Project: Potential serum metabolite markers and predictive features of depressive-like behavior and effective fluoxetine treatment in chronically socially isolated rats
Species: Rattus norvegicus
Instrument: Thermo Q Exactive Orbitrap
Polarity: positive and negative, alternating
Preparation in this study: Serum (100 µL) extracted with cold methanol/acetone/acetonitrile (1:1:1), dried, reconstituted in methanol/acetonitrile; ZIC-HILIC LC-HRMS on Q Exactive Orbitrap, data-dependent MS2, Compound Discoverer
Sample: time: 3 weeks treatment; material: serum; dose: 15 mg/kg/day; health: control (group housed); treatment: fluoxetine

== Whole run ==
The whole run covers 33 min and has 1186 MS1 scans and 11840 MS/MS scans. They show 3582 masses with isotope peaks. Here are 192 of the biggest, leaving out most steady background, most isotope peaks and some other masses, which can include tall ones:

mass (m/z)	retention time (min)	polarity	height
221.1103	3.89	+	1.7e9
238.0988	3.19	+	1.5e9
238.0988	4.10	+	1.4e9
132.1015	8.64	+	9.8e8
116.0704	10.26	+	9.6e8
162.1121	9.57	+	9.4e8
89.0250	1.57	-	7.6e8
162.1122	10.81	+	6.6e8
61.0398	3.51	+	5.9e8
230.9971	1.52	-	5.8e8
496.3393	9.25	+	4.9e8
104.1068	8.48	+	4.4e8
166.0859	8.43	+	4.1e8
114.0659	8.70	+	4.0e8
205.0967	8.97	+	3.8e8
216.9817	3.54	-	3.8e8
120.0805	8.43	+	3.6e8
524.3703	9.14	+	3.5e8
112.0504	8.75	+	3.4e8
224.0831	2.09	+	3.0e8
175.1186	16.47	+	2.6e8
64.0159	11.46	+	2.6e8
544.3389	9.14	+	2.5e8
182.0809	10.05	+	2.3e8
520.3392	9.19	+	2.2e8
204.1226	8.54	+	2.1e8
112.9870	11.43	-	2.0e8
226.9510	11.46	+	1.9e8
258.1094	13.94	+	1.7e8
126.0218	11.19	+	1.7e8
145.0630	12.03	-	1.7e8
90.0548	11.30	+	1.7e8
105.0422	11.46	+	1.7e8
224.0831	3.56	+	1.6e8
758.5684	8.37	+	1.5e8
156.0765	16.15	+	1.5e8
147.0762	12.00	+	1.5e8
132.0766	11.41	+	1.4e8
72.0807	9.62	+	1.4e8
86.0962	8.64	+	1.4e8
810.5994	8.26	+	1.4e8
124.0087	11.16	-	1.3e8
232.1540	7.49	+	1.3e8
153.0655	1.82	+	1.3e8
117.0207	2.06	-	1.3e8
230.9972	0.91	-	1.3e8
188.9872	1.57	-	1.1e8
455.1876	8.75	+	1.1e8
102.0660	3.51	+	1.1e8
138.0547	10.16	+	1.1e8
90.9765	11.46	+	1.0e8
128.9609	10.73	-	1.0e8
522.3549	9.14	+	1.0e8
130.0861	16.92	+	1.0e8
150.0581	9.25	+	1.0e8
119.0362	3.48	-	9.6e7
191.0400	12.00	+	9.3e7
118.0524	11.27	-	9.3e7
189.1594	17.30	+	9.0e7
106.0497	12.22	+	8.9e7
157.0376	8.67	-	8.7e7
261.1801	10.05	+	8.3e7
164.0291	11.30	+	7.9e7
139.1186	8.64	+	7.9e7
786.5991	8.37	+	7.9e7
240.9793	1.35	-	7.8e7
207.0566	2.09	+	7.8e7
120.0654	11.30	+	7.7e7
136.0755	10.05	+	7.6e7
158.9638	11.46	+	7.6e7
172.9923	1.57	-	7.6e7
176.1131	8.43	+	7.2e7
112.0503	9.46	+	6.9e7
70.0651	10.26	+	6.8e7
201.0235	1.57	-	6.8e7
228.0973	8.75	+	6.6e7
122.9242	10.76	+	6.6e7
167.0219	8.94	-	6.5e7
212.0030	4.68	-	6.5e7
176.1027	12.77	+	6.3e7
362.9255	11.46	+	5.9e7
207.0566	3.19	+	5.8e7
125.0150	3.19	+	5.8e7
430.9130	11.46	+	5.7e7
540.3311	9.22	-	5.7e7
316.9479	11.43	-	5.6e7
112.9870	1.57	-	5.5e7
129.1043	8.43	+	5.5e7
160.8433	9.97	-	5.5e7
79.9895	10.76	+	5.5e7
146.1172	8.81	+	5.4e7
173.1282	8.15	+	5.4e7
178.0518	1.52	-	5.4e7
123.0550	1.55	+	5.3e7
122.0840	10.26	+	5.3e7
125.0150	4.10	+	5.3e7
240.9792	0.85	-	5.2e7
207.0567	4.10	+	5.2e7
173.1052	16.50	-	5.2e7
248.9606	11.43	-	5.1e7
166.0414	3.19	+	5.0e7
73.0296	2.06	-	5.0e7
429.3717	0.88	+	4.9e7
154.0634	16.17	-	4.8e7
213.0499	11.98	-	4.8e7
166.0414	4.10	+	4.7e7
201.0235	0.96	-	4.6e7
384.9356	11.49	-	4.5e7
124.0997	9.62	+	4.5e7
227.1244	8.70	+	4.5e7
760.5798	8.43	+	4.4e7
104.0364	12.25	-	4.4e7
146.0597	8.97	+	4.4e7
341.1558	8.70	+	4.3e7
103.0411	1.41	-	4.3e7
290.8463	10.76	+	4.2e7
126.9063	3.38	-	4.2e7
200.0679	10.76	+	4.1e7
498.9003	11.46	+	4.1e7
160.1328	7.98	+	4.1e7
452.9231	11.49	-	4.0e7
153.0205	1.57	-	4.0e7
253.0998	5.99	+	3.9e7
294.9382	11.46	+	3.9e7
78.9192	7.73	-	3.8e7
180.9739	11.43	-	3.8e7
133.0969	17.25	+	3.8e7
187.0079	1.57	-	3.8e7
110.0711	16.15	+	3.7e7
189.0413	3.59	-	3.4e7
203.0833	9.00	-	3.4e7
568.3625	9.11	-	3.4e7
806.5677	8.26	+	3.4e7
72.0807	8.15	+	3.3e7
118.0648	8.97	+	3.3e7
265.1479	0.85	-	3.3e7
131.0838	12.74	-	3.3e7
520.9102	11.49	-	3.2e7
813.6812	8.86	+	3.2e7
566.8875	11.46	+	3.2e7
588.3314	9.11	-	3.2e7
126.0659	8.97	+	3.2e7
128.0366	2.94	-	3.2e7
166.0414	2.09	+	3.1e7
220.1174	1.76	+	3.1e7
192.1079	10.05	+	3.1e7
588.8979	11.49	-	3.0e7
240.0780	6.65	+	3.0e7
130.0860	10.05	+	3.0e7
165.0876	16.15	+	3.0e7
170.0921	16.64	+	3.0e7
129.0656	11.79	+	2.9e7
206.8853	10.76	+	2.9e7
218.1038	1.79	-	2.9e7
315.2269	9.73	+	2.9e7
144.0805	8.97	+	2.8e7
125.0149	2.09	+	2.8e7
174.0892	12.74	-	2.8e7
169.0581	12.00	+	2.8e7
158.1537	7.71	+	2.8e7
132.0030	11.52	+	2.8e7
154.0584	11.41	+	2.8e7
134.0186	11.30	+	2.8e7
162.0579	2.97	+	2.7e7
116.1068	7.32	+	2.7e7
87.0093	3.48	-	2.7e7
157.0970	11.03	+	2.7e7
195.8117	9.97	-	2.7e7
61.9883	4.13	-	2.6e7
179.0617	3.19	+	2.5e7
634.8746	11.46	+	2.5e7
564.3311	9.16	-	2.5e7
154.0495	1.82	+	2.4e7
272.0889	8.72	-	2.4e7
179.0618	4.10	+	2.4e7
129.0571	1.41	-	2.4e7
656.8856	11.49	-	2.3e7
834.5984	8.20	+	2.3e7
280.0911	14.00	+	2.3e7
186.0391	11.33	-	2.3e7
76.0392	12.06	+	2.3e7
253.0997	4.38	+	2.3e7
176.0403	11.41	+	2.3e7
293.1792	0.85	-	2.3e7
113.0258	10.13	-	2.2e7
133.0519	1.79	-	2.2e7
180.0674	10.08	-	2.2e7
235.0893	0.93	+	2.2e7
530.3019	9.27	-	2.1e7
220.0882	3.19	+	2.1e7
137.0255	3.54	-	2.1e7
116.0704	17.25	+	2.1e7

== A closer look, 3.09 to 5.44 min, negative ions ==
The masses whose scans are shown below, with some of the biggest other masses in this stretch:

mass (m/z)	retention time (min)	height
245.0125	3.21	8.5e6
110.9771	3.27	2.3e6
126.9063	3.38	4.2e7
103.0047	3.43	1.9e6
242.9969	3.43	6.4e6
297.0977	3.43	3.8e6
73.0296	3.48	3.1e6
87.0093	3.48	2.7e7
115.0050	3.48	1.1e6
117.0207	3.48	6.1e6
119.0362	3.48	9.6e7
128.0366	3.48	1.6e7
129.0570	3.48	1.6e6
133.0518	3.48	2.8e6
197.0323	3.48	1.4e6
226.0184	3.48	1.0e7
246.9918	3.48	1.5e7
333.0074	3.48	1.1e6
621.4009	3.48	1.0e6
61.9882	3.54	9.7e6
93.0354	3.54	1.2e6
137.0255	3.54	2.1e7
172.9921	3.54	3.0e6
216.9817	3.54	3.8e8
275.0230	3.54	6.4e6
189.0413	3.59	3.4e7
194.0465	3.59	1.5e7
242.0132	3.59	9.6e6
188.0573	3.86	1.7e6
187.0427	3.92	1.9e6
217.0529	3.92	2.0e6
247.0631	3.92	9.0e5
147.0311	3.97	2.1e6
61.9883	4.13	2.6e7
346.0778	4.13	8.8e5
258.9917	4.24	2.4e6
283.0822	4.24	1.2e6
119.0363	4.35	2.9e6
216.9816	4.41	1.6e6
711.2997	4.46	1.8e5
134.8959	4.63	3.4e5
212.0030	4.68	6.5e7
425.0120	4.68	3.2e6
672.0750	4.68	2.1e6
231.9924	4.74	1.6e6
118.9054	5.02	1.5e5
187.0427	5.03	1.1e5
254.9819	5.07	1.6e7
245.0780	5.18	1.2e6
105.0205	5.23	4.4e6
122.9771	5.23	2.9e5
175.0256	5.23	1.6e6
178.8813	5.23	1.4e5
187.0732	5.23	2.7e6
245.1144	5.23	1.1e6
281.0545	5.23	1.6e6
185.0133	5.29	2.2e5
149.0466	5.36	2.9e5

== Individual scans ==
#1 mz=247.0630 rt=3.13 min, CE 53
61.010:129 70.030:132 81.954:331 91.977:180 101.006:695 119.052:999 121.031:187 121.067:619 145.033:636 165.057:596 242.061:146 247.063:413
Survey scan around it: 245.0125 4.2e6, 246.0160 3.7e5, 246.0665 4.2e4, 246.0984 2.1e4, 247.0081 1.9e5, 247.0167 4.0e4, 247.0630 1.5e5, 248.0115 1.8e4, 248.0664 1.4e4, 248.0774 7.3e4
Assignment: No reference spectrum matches. No confident formula. Losses from the precursor: C6H10O4 to 101.006. The spectrum may be mixed.

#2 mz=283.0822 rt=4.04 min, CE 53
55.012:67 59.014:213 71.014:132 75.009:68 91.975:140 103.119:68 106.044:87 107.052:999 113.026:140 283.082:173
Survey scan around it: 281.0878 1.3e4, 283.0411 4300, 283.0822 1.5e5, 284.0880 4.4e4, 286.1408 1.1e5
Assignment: Likely formula C13H16O7 ([M-H]-, ion C13H15O7-). (p = 0.94).
Assigned peaks: 283.082 = C13H15O7- precursor; 107.052 = C7H7O-; 75.009 = C2H3O3-; 71.014 = C3H3O2-; 59.014 = C2H3O2-

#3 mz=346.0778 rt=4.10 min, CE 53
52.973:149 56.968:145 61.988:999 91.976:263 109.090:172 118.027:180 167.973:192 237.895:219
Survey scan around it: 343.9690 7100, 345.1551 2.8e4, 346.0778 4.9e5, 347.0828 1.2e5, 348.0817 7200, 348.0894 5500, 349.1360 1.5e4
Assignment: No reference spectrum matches. Formula candidates: C13H16NO10-, score 0.85.

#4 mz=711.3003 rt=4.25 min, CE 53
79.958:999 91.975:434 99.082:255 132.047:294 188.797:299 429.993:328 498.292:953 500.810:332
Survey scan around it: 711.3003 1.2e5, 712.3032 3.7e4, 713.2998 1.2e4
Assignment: C33H41F2N10O4S- fits the precursor's mass; [M-H]- of C33H42F2N10O4S. Structure not assigned.
Assigned peaks: 99.082 = C6H11O-

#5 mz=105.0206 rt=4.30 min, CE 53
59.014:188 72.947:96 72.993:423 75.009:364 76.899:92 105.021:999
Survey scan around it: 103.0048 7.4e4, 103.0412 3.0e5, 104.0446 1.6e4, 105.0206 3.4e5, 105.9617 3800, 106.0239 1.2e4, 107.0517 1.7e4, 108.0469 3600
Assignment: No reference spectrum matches. No confident formula.

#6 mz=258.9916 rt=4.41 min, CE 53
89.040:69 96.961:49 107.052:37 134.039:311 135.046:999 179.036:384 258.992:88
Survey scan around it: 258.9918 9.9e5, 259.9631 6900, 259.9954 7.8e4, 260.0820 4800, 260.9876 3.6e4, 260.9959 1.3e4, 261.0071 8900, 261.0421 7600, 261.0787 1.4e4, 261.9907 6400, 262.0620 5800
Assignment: Likely formula C9H8O7S ([M-H]-, ion C9H7O7S-). (p = 0.99).
Assigned peaks: 258.992 = C9H7O7S- precursor; 179.036 = C9H7O4- (SO3 lost); 135.046 = C8H7O2-; 134.039 = C8H6O2-•; 96.961 = HO4S-; 89.040 = C7H5-
Candidates for C9H8O7S [M-H]-, with the chance of each: 0.12 caffeic acid 3-sulfate, O=C(O)C=Cc1ccc(O)c(OS(=O)(=O)O)c1; 0.11 Caffeic acid 4-O-sulfate, O=C(O)C=Cc1ccc(OS(=O)(=O)O)c(O)c1; 0.77 not listed

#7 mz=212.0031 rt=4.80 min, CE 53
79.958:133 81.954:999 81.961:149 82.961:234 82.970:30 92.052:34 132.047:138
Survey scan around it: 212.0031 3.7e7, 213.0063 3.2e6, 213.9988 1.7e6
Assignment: Likely inorganic or metal-containing ion. (p = 0.80)

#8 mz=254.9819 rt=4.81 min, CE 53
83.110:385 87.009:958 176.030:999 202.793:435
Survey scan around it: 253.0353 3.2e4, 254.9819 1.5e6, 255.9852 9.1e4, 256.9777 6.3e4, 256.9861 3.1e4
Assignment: Composition C6H7O9S-; not identified further. This scan alone may not settle the call. Some main peaks are unassigned, so the spectrum may be mixed.

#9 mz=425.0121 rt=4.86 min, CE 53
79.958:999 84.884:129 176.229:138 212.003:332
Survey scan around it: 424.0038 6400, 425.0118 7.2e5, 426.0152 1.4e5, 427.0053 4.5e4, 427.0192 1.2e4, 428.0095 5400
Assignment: Ion formula probably C16H13N2O8S2-. This scan alone may not settle the call. (p = 0.82).
Assigned peaks: 212.003 = C8H6NO4S-

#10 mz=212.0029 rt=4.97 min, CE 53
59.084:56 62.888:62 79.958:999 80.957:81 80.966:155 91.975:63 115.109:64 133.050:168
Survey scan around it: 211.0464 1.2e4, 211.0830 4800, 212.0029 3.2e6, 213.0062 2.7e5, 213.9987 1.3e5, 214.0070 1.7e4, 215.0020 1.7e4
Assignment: Likely inorganic or metal-containing ion. (p = 0.80)

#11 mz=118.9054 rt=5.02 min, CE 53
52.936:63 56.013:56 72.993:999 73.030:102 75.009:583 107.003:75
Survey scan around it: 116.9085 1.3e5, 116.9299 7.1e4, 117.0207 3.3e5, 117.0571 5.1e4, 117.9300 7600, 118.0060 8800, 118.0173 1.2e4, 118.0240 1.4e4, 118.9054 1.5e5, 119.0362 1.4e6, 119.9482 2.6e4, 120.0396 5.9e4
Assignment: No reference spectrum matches. No confident formula. The spectrum may be mixed.

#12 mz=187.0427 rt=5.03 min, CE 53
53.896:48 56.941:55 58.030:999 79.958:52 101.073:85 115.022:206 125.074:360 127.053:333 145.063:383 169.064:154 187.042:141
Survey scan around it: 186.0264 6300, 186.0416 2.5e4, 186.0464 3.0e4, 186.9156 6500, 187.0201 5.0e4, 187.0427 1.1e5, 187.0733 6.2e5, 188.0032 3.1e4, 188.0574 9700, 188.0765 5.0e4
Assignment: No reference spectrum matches. No confident formula. The spectrum may be mixed.

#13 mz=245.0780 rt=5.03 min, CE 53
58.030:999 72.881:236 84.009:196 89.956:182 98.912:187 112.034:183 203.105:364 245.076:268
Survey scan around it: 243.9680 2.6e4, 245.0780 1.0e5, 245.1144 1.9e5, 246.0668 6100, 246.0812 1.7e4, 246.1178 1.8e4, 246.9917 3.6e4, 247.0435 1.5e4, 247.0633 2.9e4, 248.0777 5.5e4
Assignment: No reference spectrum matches. No confident formula. The spectrum may be mixed.

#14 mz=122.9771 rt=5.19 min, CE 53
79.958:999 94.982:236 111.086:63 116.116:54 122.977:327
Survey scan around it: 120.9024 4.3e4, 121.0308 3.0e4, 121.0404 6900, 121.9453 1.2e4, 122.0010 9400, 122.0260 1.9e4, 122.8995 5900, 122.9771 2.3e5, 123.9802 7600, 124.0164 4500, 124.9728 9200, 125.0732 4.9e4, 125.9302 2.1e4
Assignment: Likely inorganic or metal-containing ion. (p = 0.65)

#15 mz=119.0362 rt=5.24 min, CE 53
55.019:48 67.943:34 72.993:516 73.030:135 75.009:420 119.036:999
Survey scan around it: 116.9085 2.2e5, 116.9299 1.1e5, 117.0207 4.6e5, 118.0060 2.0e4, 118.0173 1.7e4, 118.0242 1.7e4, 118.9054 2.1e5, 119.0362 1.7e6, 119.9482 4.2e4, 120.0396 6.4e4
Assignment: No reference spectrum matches. No confident formula.

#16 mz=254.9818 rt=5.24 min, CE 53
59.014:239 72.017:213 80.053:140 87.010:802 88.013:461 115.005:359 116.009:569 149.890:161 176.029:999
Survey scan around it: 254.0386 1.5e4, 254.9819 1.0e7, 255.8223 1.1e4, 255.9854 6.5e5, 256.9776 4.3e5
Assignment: Ion formula probably C6H7O9S-. Some main peaks are unassigned, so the spectrum may be mixed.

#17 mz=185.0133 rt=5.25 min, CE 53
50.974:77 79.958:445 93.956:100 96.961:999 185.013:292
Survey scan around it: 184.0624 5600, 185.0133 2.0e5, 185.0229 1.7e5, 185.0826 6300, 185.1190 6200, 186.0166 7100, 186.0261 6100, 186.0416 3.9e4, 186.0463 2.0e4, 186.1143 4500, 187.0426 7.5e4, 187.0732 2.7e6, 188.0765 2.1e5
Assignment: Ion formula probably C4H11O4P2-. (p = 0.81)

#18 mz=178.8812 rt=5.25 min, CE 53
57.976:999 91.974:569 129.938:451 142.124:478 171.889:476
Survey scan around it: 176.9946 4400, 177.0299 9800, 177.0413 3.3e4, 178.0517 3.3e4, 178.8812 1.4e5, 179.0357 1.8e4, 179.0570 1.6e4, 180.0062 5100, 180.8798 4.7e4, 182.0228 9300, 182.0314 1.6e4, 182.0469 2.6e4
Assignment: Likely inorganic or metal-containing ion. (p = 0.65)

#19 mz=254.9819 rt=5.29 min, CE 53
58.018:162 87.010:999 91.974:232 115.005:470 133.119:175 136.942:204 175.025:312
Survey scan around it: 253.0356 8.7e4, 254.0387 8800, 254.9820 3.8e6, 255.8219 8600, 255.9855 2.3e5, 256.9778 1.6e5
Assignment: Likely formula C6H8O9S ([M-H]-, ion C6H7O9S-). This scan alone may not settle the call. (p = 0.89).
Assigned peaks: 175.025 = C6H7O6- (SO3 lost); 87.010 = C3H3O3-
Candidates for C6H8O9S [M-H]-, with the chance of each: 0.35 ascorbic acid 2-sulfate, O=C1OC(C(O)CO)C(O)=C1OS(=O)(=O)O; 0.17 Ascorbic acid 3-sulfate, O=C1OC(C(O)CO)C(OS(=O)(=O)O)=C1O; 0.48 not listed

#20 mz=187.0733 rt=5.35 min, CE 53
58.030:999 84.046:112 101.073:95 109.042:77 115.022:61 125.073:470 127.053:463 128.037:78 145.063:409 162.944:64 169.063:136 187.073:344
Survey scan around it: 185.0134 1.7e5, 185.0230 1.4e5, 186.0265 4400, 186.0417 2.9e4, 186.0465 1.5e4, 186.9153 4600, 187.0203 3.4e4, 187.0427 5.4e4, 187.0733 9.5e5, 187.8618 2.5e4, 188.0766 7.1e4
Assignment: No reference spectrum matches. No confident formula. Losses from the precursor: H2O to 169.063, C2H2O to 145.063, C2H4O2 to 127.053.

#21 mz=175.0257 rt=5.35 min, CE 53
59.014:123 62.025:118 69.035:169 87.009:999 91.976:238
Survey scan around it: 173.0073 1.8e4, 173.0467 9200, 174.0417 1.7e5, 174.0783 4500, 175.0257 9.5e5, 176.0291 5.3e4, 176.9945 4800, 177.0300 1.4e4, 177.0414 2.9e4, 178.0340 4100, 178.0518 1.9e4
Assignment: Possibly a dimer of the ion at 87.009. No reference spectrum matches. No confident formula.

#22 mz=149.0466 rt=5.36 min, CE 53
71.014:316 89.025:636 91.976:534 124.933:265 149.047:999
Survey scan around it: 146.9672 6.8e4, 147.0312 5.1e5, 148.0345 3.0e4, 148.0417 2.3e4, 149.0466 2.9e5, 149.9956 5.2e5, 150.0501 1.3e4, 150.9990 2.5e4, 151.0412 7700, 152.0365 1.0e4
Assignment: Ion formula probably C6H5N4O-. Some main peaks are unassigned, so the spectrum may be mixed.

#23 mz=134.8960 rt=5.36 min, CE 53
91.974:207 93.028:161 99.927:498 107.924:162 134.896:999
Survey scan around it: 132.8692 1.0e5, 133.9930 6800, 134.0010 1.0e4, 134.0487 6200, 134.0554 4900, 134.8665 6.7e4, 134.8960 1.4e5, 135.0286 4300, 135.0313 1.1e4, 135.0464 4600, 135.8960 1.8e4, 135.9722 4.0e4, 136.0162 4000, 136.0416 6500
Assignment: Likely inorganic or metal-containing ion. (p = 0.65)

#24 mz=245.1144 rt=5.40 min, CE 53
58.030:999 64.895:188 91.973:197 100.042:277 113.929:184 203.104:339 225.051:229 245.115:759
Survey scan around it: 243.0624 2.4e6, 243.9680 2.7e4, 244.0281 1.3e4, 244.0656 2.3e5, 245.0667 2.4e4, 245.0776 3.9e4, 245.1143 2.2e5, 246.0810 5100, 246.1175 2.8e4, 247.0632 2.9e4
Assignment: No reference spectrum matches. Formula candidates: C10H17N2O5-, score 0.09. Losses from the precursor: C2H2O to 203.104.

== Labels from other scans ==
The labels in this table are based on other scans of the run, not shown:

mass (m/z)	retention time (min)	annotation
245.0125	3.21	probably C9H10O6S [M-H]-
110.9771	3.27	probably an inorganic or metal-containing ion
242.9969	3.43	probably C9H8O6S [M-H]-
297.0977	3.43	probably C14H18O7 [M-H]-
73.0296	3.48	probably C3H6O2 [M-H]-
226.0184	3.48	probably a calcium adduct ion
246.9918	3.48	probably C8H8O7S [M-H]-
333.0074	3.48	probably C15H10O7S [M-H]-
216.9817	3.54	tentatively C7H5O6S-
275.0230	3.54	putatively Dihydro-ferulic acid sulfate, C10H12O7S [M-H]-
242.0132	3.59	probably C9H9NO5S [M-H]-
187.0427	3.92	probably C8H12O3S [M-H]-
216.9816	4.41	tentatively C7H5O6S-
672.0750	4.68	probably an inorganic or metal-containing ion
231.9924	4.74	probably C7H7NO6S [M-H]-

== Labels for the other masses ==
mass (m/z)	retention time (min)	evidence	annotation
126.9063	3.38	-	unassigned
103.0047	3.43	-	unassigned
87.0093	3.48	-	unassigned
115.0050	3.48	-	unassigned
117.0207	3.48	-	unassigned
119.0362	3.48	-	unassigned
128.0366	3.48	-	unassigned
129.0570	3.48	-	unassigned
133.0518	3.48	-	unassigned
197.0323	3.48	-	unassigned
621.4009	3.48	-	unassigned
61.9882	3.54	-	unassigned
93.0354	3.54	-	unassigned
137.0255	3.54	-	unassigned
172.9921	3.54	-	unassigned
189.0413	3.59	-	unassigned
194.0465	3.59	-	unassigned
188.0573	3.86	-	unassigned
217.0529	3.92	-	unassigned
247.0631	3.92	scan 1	unassigned
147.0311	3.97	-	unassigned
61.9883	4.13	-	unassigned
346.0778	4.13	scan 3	unassigned
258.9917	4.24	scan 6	probably C9H8O7S [M-H]-
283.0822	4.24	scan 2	probably C13H16O7 [M-H]-
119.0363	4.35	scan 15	unassigned
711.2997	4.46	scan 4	probably C33H42F2N10O4S [M-H]-
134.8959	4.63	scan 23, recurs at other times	probably an inorganic or metal-containing ion (perhaps background, or a peak's tail)
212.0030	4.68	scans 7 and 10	probably an inorganic or metal-containing ion
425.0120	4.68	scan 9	tentatively C16H13N2O8S2-
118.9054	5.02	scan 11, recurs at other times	unassigned (perhaps background, or a peak's tail)
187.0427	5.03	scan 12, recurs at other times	unassigned (perhaps background, or a peak's tail)
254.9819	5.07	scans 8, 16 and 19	probably C6H8O9S [M-H]-
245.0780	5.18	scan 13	unassigned
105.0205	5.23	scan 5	unassigned
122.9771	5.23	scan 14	probably an inorganic or metal-containing ion
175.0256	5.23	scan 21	unassigned
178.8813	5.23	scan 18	probably an inorganic or metal-containing ion
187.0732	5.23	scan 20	unassigned
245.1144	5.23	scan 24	unassigned
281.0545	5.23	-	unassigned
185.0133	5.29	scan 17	tentatively C4H11O4P2-
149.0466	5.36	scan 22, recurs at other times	tentatively C6H5N4O- (the spectrum may be mixed) (perhaps background, or a peak's tail)